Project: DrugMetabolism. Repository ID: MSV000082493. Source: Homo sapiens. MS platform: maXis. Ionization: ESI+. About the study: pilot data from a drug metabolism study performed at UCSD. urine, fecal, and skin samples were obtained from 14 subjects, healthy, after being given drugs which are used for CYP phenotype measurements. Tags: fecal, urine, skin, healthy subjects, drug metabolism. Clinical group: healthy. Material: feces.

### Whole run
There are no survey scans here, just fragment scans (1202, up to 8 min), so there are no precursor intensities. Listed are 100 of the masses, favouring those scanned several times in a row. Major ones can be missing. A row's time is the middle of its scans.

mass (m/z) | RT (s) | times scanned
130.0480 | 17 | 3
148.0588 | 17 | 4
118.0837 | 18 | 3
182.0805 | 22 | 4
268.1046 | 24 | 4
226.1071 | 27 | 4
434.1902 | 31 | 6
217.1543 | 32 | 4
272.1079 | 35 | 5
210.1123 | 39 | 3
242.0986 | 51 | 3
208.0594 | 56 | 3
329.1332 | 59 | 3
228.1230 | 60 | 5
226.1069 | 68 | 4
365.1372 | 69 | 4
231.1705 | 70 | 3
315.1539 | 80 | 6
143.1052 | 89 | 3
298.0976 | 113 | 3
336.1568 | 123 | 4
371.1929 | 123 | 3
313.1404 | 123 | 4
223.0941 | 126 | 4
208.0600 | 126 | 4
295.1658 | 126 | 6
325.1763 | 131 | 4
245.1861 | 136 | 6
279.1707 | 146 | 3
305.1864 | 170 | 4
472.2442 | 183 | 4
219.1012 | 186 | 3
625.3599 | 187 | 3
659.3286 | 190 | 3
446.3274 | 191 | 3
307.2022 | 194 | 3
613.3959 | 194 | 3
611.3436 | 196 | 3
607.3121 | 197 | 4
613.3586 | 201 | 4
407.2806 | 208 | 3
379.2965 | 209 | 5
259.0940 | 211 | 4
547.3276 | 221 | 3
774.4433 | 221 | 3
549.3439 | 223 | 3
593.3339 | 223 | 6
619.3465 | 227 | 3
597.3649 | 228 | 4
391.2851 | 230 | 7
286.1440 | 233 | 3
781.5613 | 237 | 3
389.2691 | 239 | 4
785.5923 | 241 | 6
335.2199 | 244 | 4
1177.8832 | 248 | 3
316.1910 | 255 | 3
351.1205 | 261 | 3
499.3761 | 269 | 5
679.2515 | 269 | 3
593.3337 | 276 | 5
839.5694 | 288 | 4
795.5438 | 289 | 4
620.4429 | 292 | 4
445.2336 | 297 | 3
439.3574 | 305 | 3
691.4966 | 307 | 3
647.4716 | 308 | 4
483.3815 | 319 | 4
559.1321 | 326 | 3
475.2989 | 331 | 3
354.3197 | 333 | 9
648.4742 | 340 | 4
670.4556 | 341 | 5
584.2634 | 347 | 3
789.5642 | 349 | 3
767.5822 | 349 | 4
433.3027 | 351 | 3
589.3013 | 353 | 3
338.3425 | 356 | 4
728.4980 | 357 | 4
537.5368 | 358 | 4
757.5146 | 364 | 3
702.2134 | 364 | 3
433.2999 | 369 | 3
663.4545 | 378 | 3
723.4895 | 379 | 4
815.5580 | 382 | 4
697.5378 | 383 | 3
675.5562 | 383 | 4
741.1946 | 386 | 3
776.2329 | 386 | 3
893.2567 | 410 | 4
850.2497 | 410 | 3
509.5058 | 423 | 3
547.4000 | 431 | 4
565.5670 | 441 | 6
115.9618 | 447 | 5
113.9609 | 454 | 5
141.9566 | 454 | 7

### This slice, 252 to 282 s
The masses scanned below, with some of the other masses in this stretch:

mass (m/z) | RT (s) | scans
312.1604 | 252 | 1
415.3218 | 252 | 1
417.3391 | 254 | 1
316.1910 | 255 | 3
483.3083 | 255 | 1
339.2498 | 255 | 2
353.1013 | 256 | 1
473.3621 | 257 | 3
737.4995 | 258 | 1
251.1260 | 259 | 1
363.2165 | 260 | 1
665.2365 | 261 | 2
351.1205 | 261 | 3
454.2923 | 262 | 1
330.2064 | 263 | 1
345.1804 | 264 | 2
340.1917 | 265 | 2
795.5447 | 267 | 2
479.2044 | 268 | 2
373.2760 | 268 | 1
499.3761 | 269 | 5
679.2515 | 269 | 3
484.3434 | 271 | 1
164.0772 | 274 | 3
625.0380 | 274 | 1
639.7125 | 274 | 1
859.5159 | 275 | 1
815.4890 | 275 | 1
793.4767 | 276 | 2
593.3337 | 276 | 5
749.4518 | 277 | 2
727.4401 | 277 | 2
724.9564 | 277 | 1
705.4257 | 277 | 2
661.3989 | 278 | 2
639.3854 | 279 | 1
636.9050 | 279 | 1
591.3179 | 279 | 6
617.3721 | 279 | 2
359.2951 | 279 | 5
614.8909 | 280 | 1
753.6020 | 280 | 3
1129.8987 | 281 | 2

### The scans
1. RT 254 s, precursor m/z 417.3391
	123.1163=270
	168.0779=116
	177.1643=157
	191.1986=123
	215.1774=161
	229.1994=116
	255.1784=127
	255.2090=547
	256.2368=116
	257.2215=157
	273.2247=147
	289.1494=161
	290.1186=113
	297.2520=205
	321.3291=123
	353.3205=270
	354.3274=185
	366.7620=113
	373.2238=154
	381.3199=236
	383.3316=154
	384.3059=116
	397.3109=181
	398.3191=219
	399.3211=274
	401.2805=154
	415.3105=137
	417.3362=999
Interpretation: Losses from the precursor: CH2O2 + H2O to 353.3205. By mass alone: 123.1163 C9H15+. Candidate ion formulas, none certain: C27H45O3+ 0.24.

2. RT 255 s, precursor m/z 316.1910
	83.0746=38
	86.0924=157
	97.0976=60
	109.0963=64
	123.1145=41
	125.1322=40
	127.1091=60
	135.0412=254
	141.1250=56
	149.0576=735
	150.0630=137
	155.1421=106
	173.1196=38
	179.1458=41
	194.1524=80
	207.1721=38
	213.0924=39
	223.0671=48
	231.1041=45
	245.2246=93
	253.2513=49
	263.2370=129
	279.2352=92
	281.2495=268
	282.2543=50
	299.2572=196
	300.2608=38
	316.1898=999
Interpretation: C19H26NO3+; most likely C19H25NO3 as [M+H]+. No structure assigned. Some main peaks are unassigned, so the spectrum may be mixed.

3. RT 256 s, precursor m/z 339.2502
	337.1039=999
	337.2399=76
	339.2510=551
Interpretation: Tentative composition C18H36NaO4+. Some main peaks are unassigned, so the spectrum may be mixed.

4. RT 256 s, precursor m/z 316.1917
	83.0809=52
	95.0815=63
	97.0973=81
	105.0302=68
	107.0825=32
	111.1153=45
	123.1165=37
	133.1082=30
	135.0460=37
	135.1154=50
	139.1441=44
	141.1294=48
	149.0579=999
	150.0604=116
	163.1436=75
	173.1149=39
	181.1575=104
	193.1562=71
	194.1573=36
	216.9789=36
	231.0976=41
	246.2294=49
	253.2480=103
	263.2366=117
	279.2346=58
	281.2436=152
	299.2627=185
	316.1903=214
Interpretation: Tentative composition C19H26NO3+. This scan alone may not settle the call. Estimated probability 0.72.
Fragment ions:
  111.1153 = C8H15+
  135.1154 = C10H15+
  149.0579 = C9H9O2+
  181.1575 = C12H21O+
  316.1903 = C19H26NO3+ precursor
Chance of each structure for C19H22O3 [M+NH4]+:
  2-(4-tert-butylphenoxy)ethyl benzoate, CC(C)(C)c1ccc(OCCOC(=O)c2ccccc2)cc1, p=0.26
  none of these, p=0.74

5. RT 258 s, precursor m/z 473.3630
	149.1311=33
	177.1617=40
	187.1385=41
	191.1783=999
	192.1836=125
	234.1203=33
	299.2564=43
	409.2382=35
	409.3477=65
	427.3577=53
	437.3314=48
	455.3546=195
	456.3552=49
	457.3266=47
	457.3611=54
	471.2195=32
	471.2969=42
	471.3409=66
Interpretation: Tentative composition C30H49O4+. This scan alone may not settle the call. Estimated probability 0.88.
Fragment ions:
  191.1783 = C14H23+
  299.2564 = C18H35O3+
  427.3577 = C29H47O2+ (loss of CH2O2)
  457.3266 = C29H45O4+ (loss of CH4)
Chance of each structure for C30H48O4 [M+H]+:
  Triptotriterpenic acid A, CC1(C(=O)O)CC(O)C2(C)CCC3(C)C(=CCC4C5(C)CCC(O)C(C)(C)C5CCC43C)C2C1, p=0.12
  CC1(C(=O)O)CCC2(C)CCC3(C)C(=CC(O)C4C5(C)CCC(O)C(C)(C)C5CCC43C)C2C1, p=0.08
  none of these, p=0.80

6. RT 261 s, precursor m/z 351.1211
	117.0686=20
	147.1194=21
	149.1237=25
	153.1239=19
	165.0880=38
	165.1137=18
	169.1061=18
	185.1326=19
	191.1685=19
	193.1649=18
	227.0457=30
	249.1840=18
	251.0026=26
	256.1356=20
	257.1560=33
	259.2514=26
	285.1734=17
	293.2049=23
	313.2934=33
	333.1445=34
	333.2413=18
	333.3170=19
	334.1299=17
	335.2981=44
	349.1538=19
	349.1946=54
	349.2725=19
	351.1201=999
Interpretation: The ion is C19H20NaO5+. This ion alone may not settle the call.

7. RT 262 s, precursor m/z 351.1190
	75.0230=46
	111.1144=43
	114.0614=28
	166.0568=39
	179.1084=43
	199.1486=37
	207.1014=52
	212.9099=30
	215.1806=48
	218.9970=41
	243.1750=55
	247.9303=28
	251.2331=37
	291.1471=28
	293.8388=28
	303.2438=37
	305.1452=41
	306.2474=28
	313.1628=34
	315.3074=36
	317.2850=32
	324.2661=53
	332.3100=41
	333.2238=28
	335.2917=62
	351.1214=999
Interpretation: The ion is C19H20NaO5+. This ion alone may not settle the call.

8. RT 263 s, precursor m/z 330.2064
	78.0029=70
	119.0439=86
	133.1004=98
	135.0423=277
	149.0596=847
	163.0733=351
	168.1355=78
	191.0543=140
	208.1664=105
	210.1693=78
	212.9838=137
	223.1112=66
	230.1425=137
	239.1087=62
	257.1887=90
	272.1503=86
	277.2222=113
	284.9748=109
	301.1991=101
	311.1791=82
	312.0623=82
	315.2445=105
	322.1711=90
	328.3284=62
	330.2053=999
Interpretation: Tentative composition C20H28NO3+.

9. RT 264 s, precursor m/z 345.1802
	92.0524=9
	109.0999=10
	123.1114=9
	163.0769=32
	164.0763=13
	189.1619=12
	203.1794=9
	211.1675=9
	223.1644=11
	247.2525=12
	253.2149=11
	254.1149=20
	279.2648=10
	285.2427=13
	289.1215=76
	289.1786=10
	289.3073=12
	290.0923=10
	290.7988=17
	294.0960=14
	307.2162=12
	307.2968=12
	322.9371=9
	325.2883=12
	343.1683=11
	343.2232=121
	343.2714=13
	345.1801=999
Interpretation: Tentative composition C19H25N2O4+. This scan alone may not settle the call.

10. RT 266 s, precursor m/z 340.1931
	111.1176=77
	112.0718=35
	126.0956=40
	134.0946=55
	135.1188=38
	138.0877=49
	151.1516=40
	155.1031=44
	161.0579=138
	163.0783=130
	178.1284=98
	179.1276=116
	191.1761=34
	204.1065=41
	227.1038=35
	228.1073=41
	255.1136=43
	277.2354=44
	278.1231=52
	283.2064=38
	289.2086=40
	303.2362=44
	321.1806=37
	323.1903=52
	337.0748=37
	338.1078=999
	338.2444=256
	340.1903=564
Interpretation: Tentative composition C21H26NO3+. This scan alone may not settle the call. Some main peaks are unassigned, so the spectrum may be mixed.

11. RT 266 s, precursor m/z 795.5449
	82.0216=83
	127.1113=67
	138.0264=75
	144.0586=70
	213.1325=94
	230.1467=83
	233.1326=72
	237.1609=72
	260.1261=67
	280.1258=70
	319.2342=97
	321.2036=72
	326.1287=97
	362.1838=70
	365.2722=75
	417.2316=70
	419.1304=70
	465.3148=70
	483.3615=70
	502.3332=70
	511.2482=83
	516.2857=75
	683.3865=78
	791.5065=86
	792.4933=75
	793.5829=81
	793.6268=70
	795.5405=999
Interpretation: The ion is C39H80NaO14+. This ion alone may not settle the call.

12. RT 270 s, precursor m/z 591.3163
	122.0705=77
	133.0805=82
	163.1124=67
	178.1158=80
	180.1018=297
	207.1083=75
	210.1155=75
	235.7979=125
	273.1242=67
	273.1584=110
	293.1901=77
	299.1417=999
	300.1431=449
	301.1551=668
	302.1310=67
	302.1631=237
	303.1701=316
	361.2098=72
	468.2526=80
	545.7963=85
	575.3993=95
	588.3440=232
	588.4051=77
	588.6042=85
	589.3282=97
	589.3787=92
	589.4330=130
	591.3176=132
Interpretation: Tentative composition C33H43N4O6+. Estimated probability 0.53. Class: Tetrapyrroles and derivatives.
Fragment ions:
  122.0705 = C6H8N3+
  180.1018 = C10H14NO2+
  207.1083 = C6H15N4O4+
  273.1584 = C16H21N2O2+
  293.1901 = C21H25O+
  299.1417 = C22H19O+
  301.1551 = C17H21N2O3+
  302.1631 = C20H20N3+
  303.1701 = C17H23N2O3+
  361.2098 = C20H29N2O4+
  468.2526 = C31H34NO3+
  591.3176 = C33H43N4O6+ precursor

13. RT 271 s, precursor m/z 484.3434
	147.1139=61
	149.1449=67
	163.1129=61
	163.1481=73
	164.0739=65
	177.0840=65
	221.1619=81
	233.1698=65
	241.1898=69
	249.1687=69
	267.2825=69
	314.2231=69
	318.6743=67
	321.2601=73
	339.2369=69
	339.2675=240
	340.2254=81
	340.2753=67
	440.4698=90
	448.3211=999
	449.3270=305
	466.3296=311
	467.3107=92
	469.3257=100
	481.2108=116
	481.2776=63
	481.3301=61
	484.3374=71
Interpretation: Tentative composition C30H46NO4+. Estimated probability 0.81.
Fragment ions:
  163.1481 = C12H19+
  339.2675 = C24H35O+
  340.2254 = C22H30NO2+
  448.3211 = C30H42NO2+ (loss of 2 H2O)
  466.3296 = C30H44NO3+ (loss of H2O)
  467.3107 = C30H43O4+ (loss of NH3)
  484.3374 = C30H46NO4+ precursor

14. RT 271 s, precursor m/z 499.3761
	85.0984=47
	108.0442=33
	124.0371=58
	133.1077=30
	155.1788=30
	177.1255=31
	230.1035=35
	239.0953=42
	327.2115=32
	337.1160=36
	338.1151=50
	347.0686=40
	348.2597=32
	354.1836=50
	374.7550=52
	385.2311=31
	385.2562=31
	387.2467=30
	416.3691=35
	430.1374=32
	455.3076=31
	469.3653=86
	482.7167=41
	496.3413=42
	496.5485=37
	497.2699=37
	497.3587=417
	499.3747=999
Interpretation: Tentative composition C30H52NaO4+.

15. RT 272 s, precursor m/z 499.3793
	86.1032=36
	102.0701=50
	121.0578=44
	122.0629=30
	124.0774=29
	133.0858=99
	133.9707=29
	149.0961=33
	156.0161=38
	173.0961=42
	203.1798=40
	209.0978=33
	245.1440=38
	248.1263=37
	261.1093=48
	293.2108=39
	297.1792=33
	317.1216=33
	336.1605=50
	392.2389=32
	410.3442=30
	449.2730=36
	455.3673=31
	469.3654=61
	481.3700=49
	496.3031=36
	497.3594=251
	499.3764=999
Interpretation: Tentative composition C32H51O4+.

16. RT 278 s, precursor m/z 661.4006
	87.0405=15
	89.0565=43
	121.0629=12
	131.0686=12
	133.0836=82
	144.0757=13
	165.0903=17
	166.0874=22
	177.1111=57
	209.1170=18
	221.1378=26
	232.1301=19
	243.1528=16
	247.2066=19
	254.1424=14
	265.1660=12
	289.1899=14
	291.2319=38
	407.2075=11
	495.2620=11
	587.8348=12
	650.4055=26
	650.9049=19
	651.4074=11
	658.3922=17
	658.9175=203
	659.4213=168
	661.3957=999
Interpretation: Tentative composition C30H61O15+.

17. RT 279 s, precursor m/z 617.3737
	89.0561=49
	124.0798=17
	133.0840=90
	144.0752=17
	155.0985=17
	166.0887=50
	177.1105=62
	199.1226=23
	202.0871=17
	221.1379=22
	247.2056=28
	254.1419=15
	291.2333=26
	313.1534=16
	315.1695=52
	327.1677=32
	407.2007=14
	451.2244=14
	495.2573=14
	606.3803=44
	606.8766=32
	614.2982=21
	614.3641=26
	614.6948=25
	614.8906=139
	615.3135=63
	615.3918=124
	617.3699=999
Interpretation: Tentative composition C28H57O14+. This scan alone may not settle the call.

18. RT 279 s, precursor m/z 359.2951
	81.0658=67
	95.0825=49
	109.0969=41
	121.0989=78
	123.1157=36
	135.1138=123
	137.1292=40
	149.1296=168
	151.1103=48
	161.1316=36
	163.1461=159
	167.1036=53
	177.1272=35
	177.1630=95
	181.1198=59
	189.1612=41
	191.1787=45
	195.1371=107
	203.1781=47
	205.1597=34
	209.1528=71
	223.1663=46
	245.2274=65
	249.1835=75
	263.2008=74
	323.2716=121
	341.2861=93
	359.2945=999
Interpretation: The ion is C24H39O2+. This scan alone may not settle the call.

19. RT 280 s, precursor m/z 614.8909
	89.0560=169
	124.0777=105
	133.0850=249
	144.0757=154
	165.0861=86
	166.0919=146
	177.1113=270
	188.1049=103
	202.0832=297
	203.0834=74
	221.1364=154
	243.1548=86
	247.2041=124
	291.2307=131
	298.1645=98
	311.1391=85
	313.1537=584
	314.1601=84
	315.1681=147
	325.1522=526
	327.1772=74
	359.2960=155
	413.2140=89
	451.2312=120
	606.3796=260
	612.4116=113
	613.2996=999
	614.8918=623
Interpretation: By mass alone: 144.0757 C5H10N3O2+.

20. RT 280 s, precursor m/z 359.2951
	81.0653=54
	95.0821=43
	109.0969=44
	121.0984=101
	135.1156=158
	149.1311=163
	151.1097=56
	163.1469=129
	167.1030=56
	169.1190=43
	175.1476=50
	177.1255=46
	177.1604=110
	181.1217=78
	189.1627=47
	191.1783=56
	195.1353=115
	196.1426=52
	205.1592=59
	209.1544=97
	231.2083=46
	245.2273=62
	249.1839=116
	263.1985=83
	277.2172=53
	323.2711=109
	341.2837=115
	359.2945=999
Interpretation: Tentatively Lithocholic acid, CC(CCC(=O)O)C1CCC2C3CCC4CC(O)CCC4(C)C3CCC12C (C24H40O3, [M+H-H2O]+). Estimated probability 0.52.
Fragment ions:
  135.1156 = C10H15+
  149.1311 = C11H17+
  163.1469 = C12H19+
  175.1476 = C13H19+
  177.1255 = C12H17O+
  181.1217 = C11H17O2+
  189.1627 = C14H21+
  191.1783 = C14H23+
  205.1592 = C14H21O+
  231.2083 = C17H27+
  249.1839 = C16H25O2+
  263.1985 = C17H27O2+ (loss of C7H12)
  323.2711 = C24H35+ (loss of 2 H2O)
  341.2837 = C24H37O+ (loss of H2O)
  359.2945 = C24H39O2+ precursor
Chance of each structure for C24H40O3 [M+H-H2O]+:
  Lithocholic acid, CC(CCC(=O)O)C1CCC2C3CCC4CC(O)CCC4(C)C3CCC12C, p=0.52
  CC(CCC(=O)O)C1CCC2C3CCC4(O)CCCCC4(C)C3CCC12C, p=0.04
  CC(CCC(=O)O)C1CCC2C3CCC4CCCC(O)C4(C)C3CCC12C, p=0.04
  none of these, p=0.40

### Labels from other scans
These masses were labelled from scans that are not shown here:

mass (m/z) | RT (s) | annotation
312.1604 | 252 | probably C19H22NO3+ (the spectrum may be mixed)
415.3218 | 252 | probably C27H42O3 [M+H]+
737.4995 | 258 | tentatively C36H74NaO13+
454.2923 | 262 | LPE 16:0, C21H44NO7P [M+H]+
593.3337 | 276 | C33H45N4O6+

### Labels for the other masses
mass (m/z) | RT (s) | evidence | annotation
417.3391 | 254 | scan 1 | no label
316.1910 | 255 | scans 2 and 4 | probably C19H25NO3 [M+H]+ (the spectrum may be mixed)
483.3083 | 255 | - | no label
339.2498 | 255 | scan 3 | tentatively C18H36NaO4+ (the spectrum may be mixed)
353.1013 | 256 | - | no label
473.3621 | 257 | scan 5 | tentatively C30H49O4+
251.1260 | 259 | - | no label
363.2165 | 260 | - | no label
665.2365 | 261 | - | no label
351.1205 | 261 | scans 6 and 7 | probably C19H20NaO5+
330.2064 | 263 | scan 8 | tentatively C20H28NO3+
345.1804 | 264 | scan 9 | tentatively C19H25N2O4+
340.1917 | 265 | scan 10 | tentatively C21H26NO3+ (the spectrum may be mixed)
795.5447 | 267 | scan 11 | probably C39H80NaO14+
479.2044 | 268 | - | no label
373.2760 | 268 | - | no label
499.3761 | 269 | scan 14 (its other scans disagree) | tentatively C30H52NaO4+
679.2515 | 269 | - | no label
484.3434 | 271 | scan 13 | tentatively C30H46NO4+
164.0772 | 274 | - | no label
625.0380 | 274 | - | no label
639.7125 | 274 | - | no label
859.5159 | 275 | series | probably an ethoxylated polymer, in a series with steps of C2H4O
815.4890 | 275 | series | probably an ethoxylated polymer, in a series with steps of C2H4O
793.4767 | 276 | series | probably an ethoxylated polymer, in a series with steps of C2H4O
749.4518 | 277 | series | probably an ethoxylated polymer, in a series with steps of C2H4O
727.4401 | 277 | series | probably an ethoxylated polymer, in a series with steps of C2H4O
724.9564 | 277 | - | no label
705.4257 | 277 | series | probably an ethoxylated polymer, in a series with steps of C2H4O
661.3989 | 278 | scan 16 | tentatively C30H61O15+, in a PEG-type series, so probably a contaminant
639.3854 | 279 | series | probably an ethoxylated polymer, in a series with steps of C2H4O
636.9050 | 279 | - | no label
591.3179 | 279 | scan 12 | tentatively C33H43N4O6+
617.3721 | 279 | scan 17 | tentatively C28H57O14+, in a PEG-type series, so probably a contaminant
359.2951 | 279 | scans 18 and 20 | tentatively Lithocholic acid, C24H40O3 [M+H-H2O]+
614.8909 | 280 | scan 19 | no label
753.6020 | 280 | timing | probably [2M+H]+ of the molecule that gives 359.2951 (tentatively Lithocholic acid)
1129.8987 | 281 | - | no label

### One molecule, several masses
- At 279 s, 2 masses probably come from one molecule, tentatively Lithocholic acid (C24H40O3): 359.2951 [M+H-H2O]+ and 753.6020 [2M+H]+.